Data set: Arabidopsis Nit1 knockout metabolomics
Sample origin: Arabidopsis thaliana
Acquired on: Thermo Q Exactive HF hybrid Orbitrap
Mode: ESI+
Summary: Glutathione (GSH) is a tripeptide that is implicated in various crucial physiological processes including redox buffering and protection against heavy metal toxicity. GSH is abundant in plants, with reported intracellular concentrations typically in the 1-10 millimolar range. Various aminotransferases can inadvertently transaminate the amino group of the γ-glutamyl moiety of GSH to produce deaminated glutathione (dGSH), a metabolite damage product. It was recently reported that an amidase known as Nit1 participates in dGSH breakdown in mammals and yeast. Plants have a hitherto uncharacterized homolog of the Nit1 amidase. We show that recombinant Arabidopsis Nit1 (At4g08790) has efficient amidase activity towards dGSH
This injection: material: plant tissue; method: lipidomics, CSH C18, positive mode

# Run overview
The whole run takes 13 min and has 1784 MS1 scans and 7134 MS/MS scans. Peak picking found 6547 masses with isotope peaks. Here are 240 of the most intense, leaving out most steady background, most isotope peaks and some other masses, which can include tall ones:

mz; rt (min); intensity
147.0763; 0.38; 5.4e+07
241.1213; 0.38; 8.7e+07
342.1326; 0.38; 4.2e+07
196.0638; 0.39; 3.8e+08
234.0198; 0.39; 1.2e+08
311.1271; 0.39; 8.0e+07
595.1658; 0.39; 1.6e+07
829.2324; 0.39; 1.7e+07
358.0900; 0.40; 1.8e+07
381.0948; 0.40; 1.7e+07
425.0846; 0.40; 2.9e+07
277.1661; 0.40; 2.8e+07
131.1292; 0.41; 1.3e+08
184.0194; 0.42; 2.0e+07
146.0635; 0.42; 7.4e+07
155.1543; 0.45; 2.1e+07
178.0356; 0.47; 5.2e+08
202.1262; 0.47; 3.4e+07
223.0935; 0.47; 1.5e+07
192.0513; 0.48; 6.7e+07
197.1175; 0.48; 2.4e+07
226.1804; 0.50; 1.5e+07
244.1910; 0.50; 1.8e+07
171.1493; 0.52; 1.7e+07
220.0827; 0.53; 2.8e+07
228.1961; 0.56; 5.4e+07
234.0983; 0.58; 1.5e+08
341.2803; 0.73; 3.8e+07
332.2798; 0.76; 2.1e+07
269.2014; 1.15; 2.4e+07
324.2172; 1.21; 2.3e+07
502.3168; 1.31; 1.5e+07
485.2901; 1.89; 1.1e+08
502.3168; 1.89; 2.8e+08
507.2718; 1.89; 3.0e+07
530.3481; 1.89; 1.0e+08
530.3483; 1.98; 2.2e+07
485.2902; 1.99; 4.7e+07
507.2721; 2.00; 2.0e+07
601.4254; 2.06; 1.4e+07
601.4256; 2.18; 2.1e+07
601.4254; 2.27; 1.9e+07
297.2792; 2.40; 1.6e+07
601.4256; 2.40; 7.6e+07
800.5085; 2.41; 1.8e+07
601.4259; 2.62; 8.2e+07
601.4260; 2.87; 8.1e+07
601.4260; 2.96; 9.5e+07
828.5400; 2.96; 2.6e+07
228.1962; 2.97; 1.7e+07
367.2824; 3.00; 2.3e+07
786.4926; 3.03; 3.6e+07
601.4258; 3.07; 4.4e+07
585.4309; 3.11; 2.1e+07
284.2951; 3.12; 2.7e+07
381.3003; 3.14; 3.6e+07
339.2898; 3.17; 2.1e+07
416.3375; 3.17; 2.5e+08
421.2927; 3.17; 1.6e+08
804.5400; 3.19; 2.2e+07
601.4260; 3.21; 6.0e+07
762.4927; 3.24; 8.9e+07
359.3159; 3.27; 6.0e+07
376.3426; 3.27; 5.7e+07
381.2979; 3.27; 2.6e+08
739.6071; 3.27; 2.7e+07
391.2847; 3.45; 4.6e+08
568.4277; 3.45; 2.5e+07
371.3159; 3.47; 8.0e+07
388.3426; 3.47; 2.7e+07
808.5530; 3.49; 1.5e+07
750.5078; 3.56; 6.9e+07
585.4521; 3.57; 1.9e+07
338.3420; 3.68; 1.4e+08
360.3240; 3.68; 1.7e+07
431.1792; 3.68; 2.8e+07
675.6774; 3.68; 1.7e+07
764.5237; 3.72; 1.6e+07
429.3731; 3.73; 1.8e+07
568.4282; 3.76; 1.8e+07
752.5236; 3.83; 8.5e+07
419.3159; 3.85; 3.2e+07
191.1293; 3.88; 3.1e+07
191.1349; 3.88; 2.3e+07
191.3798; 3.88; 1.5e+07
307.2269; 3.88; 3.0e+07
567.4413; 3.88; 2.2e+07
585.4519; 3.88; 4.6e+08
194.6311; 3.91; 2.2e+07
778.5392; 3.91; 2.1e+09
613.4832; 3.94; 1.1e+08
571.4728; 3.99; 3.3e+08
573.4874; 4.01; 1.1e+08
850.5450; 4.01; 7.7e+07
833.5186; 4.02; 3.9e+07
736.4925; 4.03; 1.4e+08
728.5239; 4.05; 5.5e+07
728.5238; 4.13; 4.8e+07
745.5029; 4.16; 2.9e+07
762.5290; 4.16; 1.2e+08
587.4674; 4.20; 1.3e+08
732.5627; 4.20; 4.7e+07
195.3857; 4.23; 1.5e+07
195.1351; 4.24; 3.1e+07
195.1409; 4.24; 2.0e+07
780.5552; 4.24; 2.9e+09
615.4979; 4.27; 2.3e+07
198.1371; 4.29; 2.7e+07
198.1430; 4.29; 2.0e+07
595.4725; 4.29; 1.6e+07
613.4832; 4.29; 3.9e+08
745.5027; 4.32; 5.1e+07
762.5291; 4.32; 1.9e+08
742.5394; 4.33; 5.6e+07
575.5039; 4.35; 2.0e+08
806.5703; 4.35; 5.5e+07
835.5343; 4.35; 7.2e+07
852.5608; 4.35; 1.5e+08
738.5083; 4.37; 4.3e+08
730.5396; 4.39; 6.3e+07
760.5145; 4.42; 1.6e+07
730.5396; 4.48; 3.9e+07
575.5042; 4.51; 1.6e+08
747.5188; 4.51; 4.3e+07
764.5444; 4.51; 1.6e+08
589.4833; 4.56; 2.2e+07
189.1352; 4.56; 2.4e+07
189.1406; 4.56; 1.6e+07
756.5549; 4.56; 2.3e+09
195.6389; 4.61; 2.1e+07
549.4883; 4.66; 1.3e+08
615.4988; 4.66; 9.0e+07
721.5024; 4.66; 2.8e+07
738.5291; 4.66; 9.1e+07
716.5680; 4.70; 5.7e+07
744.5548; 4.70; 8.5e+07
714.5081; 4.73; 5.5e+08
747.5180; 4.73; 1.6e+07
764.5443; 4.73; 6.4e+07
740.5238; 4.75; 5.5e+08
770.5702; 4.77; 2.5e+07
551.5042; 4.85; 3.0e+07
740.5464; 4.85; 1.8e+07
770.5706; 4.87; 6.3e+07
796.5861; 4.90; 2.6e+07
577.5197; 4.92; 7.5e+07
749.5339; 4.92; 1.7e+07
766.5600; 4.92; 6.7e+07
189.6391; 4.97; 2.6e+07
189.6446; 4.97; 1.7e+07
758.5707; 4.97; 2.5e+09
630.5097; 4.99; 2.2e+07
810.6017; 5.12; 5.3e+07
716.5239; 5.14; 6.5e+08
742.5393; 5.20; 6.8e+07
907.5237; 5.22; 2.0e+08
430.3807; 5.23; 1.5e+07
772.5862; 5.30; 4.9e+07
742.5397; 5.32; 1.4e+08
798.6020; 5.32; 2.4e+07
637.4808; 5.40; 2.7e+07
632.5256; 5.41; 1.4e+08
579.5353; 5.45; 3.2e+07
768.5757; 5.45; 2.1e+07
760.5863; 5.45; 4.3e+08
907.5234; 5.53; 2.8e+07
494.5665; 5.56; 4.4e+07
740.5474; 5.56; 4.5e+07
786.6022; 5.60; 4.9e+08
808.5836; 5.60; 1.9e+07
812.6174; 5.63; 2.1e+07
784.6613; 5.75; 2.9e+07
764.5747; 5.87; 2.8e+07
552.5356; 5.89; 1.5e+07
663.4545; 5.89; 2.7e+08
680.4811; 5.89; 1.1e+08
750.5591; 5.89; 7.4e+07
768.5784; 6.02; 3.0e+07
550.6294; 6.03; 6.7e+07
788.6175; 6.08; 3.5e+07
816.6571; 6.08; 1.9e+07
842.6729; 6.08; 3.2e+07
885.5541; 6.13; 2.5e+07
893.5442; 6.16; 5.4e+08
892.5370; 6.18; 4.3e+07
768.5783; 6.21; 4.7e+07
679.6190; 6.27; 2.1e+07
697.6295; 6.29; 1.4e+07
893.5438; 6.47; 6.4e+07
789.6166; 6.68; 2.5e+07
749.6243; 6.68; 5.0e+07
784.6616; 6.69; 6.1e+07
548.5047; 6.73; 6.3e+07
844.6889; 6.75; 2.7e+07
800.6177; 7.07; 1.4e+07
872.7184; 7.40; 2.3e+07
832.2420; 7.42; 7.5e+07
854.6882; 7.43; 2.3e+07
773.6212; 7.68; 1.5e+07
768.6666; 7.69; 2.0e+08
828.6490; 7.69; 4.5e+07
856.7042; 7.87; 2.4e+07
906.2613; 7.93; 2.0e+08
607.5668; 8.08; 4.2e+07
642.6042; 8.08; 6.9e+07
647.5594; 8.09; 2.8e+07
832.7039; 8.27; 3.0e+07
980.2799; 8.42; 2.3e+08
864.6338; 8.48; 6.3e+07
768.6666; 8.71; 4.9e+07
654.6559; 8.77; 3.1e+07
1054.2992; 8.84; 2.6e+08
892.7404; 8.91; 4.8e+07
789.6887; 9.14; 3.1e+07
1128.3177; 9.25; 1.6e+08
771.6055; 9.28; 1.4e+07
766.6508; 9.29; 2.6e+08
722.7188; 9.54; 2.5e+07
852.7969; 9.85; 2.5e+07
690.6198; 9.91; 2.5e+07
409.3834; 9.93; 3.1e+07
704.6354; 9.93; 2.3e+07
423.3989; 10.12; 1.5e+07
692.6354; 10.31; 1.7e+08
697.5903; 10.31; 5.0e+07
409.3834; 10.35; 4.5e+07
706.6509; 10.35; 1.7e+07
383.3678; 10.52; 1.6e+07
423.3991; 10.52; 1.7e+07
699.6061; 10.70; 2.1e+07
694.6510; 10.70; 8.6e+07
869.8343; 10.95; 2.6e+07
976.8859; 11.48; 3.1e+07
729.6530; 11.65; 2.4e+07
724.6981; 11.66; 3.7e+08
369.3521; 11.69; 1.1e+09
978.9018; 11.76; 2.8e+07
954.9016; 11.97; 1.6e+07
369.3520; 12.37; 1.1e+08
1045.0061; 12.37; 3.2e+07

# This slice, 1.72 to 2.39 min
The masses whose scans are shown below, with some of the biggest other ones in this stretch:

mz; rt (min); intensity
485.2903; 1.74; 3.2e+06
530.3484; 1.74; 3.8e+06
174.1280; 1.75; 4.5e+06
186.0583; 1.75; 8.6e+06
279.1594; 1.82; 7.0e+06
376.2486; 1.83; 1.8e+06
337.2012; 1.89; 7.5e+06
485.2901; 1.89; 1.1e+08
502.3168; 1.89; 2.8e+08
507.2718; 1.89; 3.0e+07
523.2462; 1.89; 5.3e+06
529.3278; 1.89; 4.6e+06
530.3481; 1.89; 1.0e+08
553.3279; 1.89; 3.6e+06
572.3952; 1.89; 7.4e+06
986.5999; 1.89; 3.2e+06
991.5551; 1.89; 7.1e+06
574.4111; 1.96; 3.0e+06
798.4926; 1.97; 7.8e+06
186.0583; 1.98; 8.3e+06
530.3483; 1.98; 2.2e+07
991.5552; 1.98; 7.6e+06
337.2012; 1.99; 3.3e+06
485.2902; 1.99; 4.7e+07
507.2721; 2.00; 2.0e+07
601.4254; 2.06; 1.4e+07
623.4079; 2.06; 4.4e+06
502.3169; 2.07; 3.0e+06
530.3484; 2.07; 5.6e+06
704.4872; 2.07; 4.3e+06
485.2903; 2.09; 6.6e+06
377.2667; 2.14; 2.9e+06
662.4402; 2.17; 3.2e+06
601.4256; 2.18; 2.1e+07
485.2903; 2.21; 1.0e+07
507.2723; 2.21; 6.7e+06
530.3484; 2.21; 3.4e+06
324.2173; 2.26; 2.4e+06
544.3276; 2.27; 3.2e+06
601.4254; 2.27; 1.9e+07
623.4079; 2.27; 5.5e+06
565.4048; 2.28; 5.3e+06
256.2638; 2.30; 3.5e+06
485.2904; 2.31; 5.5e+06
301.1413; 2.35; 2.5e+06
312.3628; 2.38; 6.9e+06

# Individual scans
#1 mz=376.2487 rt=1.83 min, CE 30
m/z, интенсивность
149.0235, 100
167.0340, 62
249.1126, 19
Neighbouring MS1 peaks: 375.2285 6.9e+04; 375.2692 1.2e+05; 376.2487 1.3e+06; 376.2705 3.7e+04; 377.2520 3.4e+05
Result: Likely formula C22H30O4 ([M+NH4]+, ion C22H34NO4+). Likely class: Benzene and substituted derivatives.
Assigned peaks:
- 249.1126 C14H17O4+
- 167.0340 C8H7O4+
- 149.0235 C8H5O3+

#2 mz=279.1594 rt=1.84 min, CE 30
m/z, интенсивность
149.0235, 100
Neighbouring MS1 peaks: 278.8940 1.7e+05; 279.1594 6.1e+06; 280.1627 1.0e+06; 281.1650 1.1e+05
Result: [M+H]+ of C16H22O4; a weak lead is Dibutyl phthalate, CCCCOC(=O)c1ccccc1C(=O)OCCCC or something close to it.
Chance of each structure for C16H22O4 [M+H]+:
- Dibutyl phthalate, CCCCOC(=O)c1ccccc1C(=O)OCCCC (0.44)
- Octyl hydrogen phthalate, CCCCCCCCOC(=O)c1ccccc1C(=O)O (0.04)
- Diisobutyl phthalate, CC(C)COC(=O)c1ccccc1C(=O)OCC(C)C (0.04)
- not listed (0.48)
Assigned peaks:
- 149.0235 C8H5O3+

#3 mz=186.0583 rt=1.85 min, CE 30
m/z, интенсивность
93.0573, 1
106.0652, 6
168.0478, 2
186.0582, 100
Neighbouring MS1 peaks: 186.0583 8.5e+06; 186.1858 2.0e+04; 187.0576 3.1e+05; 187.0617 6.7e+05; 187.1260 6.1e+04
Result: Ion formula probably C8H12NO2S+. This spectrum alone may not be enough to confirm it.
Assigned peaks:
- 186.0582 C8H12NO2S+ precursor
- 168.0478 C8H10NOS+ (H2O lost)
- 106.0652 C7H8N+ (CH4O2S lost)
- 93.0573 C6H7N+•

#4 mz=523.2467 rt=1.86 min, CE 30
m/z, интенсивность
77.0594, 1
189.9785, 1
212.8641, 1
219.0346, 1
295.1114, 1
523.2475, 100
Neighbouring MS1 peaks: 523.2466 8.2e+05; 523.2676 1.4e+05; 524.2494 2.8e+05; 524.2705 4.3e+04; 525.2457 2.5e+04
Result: The ion is C29H40KO6+. Another ion of the same compound would help confirm this.

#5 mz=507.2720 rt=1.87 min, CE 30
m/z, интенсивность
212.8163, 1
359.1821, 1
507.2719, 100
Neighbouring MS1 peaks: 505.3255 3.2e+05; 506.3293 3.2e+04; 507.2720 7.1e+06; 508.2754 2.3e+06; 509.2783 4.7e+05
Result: Appears at about the same time as scan 4, and the two masses fit one molecule, C29H40O6, as [M+K]+ there and [M+Na]+ here. That would make the ion C29H40NaO6+.

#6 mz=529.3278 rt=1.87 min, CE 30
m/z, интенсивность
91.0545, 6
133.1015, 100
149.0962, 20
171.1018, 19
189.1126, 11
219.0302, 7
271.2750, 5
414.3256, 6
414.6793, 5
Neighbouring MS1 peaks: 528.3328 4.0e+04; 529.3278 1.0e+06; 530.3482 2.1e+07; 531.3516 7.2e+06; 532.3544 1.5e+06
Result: Formula candidates: C30H45N2O6+ 0.75. Assuming C30H45N2O6+: peaks explained: 271.2750 C16H35N2O+, 189.1126 C9H17O4+, 171.1018 C9H15O3+, 149.0962 C10H13O+, 133.1015 C10H13+, 91.0545 C7H7+.

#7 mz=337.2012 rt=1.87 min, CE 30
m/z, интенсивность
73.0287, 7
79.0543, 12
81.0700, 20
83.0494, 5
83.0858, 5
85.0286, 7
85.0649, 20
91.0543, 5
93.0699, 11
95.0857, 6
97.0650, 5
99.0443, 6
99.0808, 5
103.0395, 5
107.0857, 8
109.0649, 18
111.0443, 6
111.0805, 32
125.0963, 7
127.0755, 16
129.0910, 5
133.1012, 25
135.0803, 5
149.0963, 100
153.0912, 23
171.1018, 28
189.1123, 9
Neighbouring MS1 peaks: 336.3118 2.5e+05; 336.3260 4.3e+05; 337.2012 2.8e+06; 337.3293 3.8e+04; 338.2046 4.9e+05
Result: The ion is C19H29O5+.
Assigned peaks:
- 189.1123 C9H17O4+
- 171.1018 C9H15O3+
- 153.0912 C9H13O2+
- 149.0963 C10H13O+
- 135.0803 C9H11O+
- 133.1012 C10H13+
- 129.0910 C7H13O2+
- 127.0755 C7H11O2+
- 125.0963 C8H13O+
- 111.0805 C7H11O+
- 111.0443 C6H7O2+
- 109.0649 C7H9O+
- 107.0857 C8H11+
- 103.0395 C4H7O3+
- 99.0808 C6H11O+
- 99.0443 C5H7O2+
- 97.0650 C6H9O+
- 95.0857 C7H11+
- 93.0699 C7H9+
- 91.0543 C7H7+
- 85.0649 C5H9O+
- 85.0286 C4H5O2+
- 83.0858 C6H11+
- 83.0494 C5H7O+
- 81.0700 C6H9+
- 79.0543 C6H7+
- 73.0287 C3H5O2+

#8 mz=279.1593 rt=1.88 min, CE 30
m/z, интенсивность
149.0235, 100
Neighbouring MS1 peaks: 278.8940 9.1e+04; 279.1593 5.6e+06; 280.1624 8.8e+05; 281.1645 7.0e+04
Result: [M+H]+ of C16H22O4; a weak lead is Dibutyl phthalate, CCCCOC(=O)c1ccccc1C(=O)OCCCC or something close to it. Likely class: Benzene and substituted derivatives.
Chance of each structure for C16H22O4 [M+H]+:
- Dibutyl phthalate, CCCCOC(=O)c1ccccc1C(=O)OCCCC (0.47)
- Diisobutyl phthalate, CC(C)COC(=O)c1ccccc1C(=O)OCC(C)C (0.05)
- Octyl hydrogen phthalate, CCCCCCCCOC(=O)c1ccccc1C(=O)O (0.05)
- not listed (0.43)
Assigned peaks:
- 149.0235 C8H5O3+

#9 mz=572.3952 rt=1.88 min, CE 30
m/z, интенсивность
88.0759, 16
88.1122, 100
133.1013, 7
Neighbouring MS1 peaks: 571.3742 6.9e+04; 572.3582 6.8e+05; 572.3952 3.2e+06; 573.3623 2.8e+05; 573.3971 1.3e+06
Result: The ion is best explained as C34H54NO6+.
Assigned peaks:
- 133.1013 C10H13+

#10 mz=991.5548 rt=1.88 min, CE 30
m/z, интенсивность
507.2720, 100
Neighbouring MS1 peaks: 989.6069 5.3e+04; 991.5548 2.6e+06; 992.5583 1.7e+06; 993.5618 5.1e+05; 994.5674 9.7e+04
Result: Appears at about the same time as scan 4, and together they fit one molecule, C29H40O6, as [M+K]+ there and [2M+Na]+ here. [2M+Na]+ of C29H40O6; a weak lead is CCCc1ccc(C2OC(C(O)CO)C3OC(c4ccc(CCC)cc4)OC(CCC)C3O2)cc1 or something close to it. Another ion of the same compound would help confirm this.
Assigned peaks:
- 507.2720 C29H40NaO6+

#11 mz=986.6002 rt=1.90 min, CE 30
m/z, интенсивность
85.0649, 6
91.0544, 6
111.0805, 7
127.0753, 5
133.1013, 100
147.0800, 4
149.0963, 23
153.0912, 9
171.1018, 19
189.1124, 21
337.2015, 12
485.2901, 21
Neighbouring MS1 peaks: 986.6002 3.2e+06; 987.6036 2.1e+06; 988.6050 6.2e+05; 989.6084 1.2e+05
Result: Comes out with scan 10, and together they fit one molecule, C29H40O6, as [2M+Na]+ there and [2M+NH4]+ here. [2M+NH4]+ of C29H40O6, probably CCCc1ccc(C2OC(C(O)CO)C3OC(c4ccc(CCC)cc4)OC(CCC)C3O2)cc1. Another ion of the same compound would help confirm this.
Assigned peaks:
- 485.2901 C29H41O6+
- 337.2015 C19H29O5+
- 189.1124 C9H17O4+
- 171.1018 C9H15O3+
- 153.0912 C9H13O2+
- 149.0963 C10H13O+
- 147.0800 C10H11O+
- 133.1013 C10H13+
- 127.0753 C7H11O2+
- 111.0805 C7H11O+
- 91.0544 C7H7+ benzyl/tropylium
- 85.0649 C5H9O+

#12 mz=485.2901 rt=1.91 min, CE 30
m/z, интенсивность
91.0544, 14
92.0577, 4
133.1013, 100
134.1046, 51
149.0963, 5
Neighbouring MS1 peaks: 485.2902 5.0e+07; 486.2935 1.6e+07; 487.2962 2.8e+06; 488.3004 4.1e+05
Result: Appears at about the same time as scan 11, and together they fit one molecule, C29H40O6, as [2M+NH4]+ there and [M+H]+ here. [M+H]+ of C29H40O6, probably CCCc1ccc(C2OC(C(O)CO)C3OC(c4ccc(CCC)cc4)OC(CCC)C3O2)cc1. Likely class: Benzene and substituted derivatives.
Chance of each structure for C29H40O6 [M+H]+:
- CCCc1ccc(C2OC(C(O)CO)C3OC(c4ccc(CCC)cc4)OC(CCC)C3O2)cc1 (0.73)
- not listed (0.27)
Assigned peaks:
- 149.0963 C10H13O+
- 133.1013 C10H13+
- 91.0544 C7H7+ benzyl/tropylium

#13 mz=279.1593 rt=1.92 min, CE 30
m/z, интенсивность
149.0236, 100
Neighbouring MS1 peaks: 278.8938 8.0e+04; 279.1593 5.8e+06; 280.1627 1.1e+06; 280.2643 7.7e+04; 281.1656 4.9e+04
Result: [M+H]+ of C16H22O4; a weak lead is Dibutyl phthalate, CCCCOC(=O)c1ccccc1C(=O)OCCCC or something close to it.
Chance of each structure for C16H22O4 [M+H]+:
- Dibutyl phthalate, CCCCOC(=O)c1ccccc1C(=O)OCCCC (0.47)
- Octyl hydrogen phthalate, CCCCCCCCOC(=O)c1ccccc1C(=O)O (0.05)
- Diisobutyl phthalate, CC(C)COC(=O)c1ccccc1C(=O)OCC(C)C (0.05)
- Butyl isobutyl phthalate, CCCCOC(=O)c1ccccc1C(=O)OCC(C)C (0.03)
- not listed (0.40)
Assigned peaks:
- 149.0236 C8H5O3+

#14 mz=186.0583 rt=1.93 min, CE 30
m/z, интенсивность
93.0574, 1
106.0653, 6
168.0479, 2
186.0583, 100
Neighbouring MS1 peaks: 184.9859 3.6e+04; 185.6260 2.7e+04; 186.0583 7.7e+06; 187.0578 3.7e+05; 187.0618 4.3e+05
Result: Ion formula probably C8H12NO2S+. This spectrum alone may not be enough to confirm it.
Assigned peaks:
- 186.0583 C8H12NO2S+ precursor
- 168.0479 C8H10NOS+ (H2O lost)
- 106.0653 C7H8N+ (CH4O2S lost)
- 93.0574 C6H7N+•

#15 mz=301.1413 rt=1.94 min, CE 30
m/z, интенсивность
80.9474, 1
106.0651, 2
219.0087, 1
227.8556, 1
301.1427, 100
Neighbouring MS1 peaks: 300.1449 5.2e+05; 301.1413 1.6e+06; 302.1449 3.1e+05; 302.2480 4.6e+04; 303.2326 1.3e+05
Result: The ion is C16H22NaO4+. A better scan would help confirm this.

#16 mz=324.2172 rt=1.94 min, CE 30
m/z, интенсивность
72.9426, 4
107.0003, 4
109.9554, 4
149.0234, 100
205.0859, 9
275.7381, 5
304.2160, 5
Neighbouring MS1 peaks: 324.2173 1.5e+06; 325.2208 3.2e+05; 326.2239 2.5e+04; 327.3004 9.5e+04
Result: Likely formula C18H26O4 ([M+NH4]+, ion C18H30NO4+).
Chance of each structure for C18H26O4 [M+NH4]+:
- 1-O-butyl 2-O-hexyl benzene-1,2-dicarboxylate, CCCCCCOC(=O)c1ccccc1C(=O)OCCCC (0.13)
- not listed (0.87)
Assigned peaks:
- 149.0234 C8H5O3+

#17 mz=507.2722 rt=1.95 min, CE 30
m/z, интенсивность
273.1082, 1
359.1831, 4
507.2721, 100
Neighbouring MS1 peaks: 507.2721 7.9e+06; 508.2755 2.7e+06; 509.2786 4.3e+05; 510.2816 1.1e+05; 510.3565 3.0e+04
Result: [M+Na]+ of C29H40O6; best candidate, uncertain: CCCc1ccc(C2OC(C(O)CO)C3OC(c4ccc(CCC)cc4)OC(CCC)C3O2)cc1.
Chance of each structure for C29H40O6 [M+Na]+:
- CCCc1ccc(C2OC(C(O)CO)C3OC(c4ccc(CCC)cc4)OC(CCC)C3O2)cc1 (0.55)
- not listed (0.45)
Assigned peaks:
- 507.2721 C29H40NaO6+ precursor
- 359.1831 C19H28NaO5+

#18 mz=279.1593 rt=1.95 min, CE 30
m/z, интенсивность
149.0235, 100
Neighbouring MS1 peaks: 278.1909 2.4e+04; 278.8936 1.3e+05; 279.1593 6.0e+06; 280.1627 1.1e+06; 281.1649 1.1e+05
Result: [M+H]+ of C16H22O4; a weak lead is Dibutyl phthalate, CCCCOC(=O)c1ccccc1C(=O)OCCCC or something close to it.
Chance of each structure for C16H22O4 [M+H]+:
- Dibutyl phthalate, CCCCOC(=O)c1ccccc1C(=O)OCCCC (0.47)
- Octyl hydrogen phthalate, CCCCCCCCOC(=O)c1ccccc1C(=O)O (0.05)
- Diisobutyl phthalate, CC(C)COC(=O)c1ccccc1C(=O)OCC(C)C (0.05)
- not listed (0.43)
Assigned peaks:
- 149.0235 C8H5O3+

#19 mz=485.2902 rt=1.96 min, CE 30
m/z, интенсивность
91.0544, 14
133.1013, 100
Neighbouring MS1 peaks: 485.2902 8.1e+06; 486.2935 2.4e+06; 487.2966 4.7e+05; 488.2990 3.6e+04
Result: Elutes with scan 17, and the two masses fit one molecule, C29H40O6, as [M+Na]+ there and [M+H]+ here. Level 3: C29H40O6 | [M+H]+ | CCCc1ccc(C2OC(C(O)CO)C3OC(c4ccc(CCC)cc4)OC(CCC)C3O2)cc1 or isomer.
Assigned peaks:
- 133.1013 C10H13+
- 91.0544 C7H7+

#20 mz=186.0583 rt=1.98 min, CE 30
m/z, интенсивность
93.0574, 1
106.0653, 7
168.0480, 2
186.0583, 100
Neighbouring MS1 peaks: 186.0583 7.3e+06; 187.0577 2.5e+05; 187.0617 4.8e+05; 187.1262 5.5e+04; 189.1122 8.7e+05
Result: Ion formula probably C8H12NO2S+. This spectrum alone may not be enough to confirm it.
Assigned peaks:
- 186.0583 C8H12NO2S+ precursor
- 168.0480 C8H10NOS+ (H2O lost)
- 106.0653 C7H8N+ (CH4O2S lost)
- 93.0574 C6H7N+•

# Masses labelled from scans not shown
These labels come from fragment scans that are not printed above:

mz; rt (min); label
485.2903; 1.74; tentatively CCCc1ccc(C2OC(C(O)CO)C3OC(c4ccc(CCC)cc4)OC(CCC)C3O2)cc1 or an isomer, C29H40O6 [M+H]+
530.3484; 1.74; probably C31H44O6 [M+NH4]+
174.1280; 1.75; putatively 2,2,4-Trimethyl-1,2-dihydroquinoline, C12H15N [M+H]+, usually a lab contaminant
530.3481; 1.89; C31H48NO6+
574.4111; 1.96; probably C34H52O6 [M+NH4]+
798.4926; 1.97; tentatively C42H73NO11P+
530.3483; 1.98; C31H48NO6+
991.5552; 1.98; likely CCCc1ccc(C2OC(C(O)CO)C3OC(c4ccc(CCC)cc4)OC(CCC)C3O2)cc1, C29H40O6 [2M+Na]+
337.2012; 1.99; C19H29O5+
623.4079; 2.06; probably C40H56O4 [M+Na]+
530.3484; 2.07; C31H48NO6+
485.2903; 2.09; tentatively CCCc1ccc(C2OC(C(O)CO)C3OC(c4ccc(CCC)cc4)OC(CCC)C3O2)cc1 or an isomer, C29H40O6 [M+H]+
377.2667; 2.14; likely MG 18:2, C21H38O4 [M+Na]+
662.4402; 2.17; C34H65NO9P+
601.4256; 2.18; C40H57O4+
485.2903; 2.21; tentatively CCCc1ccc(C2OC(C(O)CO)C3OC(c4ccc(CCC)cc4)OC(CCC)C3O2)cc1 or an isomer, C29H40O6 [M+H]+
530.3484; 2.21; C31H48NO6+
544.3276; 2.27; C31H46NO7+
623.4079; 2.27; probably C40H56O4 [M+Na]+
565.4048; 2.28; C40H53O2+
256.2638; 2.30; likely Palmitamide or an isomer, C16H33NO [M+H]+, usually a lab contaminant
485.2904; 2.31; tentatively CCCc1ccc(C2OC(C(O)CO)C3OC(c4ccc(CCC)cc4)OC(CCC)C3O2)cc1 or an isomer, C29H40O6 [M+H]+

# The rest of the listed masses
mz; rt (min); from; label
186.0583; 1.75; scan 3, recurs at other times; tentatively C8H12NO2S+ (perhaps background, or a peak's tail)
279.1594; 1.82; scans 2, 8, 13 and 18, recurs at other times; tentatively Dibutyl phthalate or an isomer, C16H22O4 [M+H]+, usually a lab contaminant (perhaps background, or a peak's tail)
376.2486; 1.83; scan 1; probably C22H30O4 [M+NH4]+
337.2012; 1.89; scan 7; C19H29O5+
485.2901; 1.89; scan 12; likely CCCc1ccc(C2OC(C(O)CO)C3OC(c4ccc(CCC)cc4)OC(CCC)C3O2)cc1, C29H40O6 [M+H]+
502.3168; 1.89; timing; probably [M+NH4]+ of the molecule that gives 485.2901 (C29H40O6)
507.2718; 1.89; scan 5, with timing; probably [M+Na]+ of the molecule that gives 485.2901 (C29H40O6)
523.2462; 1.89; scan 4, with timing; probably [M+K]+ of the molecule that gives 485.2901 (C29H40O6)
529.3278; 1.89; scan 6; unknown
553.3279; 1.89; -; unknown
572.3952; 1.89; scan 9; C34H54NO6+
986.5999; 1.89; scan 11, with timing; probably [2M+NH4]+ of the molecule that gives 485.2901 (C29H40O6)
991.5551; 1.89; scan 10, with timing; probably [2M+Na]+ of the molecule that gives 485.2901 (C29H40O6)
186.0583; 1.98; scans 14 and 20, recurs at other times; tentatively C8H12NO2S+ (perhaps background, or a peak's tail)
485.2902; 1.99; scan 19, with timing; probably [M+H]+ of the molecule that gives 991.5552 (C29H40O6)
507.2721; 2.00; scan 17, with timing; probably [M+Na]+ of the molecule that gives 991.5552 (C29H40O6)
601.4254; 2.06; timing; probably [M+H]+ of the molecule that gives 623.4079 (C40H56O4)
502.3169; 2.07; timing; probably [M+NH4]+ of the molecule that gives 485.2903 (C29H40O6)
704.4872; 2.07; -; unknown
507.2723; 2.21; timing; probably [M+Na]+ of the molecule that gives 485.2903 (C29H40O6)
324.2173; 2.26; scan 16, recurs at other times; probably C18H26O4 [M+NH4]+ (perhaps background, or a peak's tail)
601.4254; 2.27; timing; probably [M+H]+ of the molecule that gives 623.4079 (C40H56O4)
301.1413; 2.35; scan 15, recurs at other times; probably C16H22NaO4+ (perhaps background, or a peak's tail)
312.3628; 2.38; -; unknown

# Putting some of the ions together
- At 1.89 min, 6 masses probably come from one molecule, likely CCCc1ccc(C2OC(C(O)CO)C3OC(c4ccc(CCC)cc4)OC(CCC)C3O2)cc1 (C29H40O6): 485.2901 [M+H]+, 507.2718 [M+Na]+, 502.3168 [M+NH4]+, 523.2462 [M+K]+, 991.5551 [2M+Na]+ and 986.5999 [2M+NH4]+.
- At 1.98 min, 3 masses probably come from one molecule, likely CCCc1ccc(C2OC(C(O)CO)C3OC(c4ccc(CCC)cc4)OC(CCC)C3O2)cc1 (C29H40O6): 991.5552 [2M+Na]+, 485.2902 [M+H]+ and 507.2721 [M+Na]+.
- At 2.06 min, 2 masses probably come from one molecule, C40H56O4: 623.4079 [M+Na]+ and 601.4254 [M+H]+.
- At 2.09 min, 2 masses probably come from one molecule, tentatively CCCc1ccc(C2OC(C(O)CO)C3OC(c4ccc(CCC)cc4)OC(CCC)C3O2)cc1 or an isomer (C29H40O6): 485.2903 [M+H]+ and 502.3169 [M+NH4]+.
- At 2.21 min, 2 masses probably come from one molecule, tentatively CCCc1ccc(C2OC(C(O)CO)C3OC(c4ccc(CCC)cc4)OC(CCC)C3O2)cc1 or an isomer (C29H40O6): 485.2903 [M+H]+ and 507.2723 [M+Na]+.
- At 2.27 min, 2 masses probably come from one molecule, C40H56O4: 623.4079 [M+Na]+ and 601.4254 [M+H]+.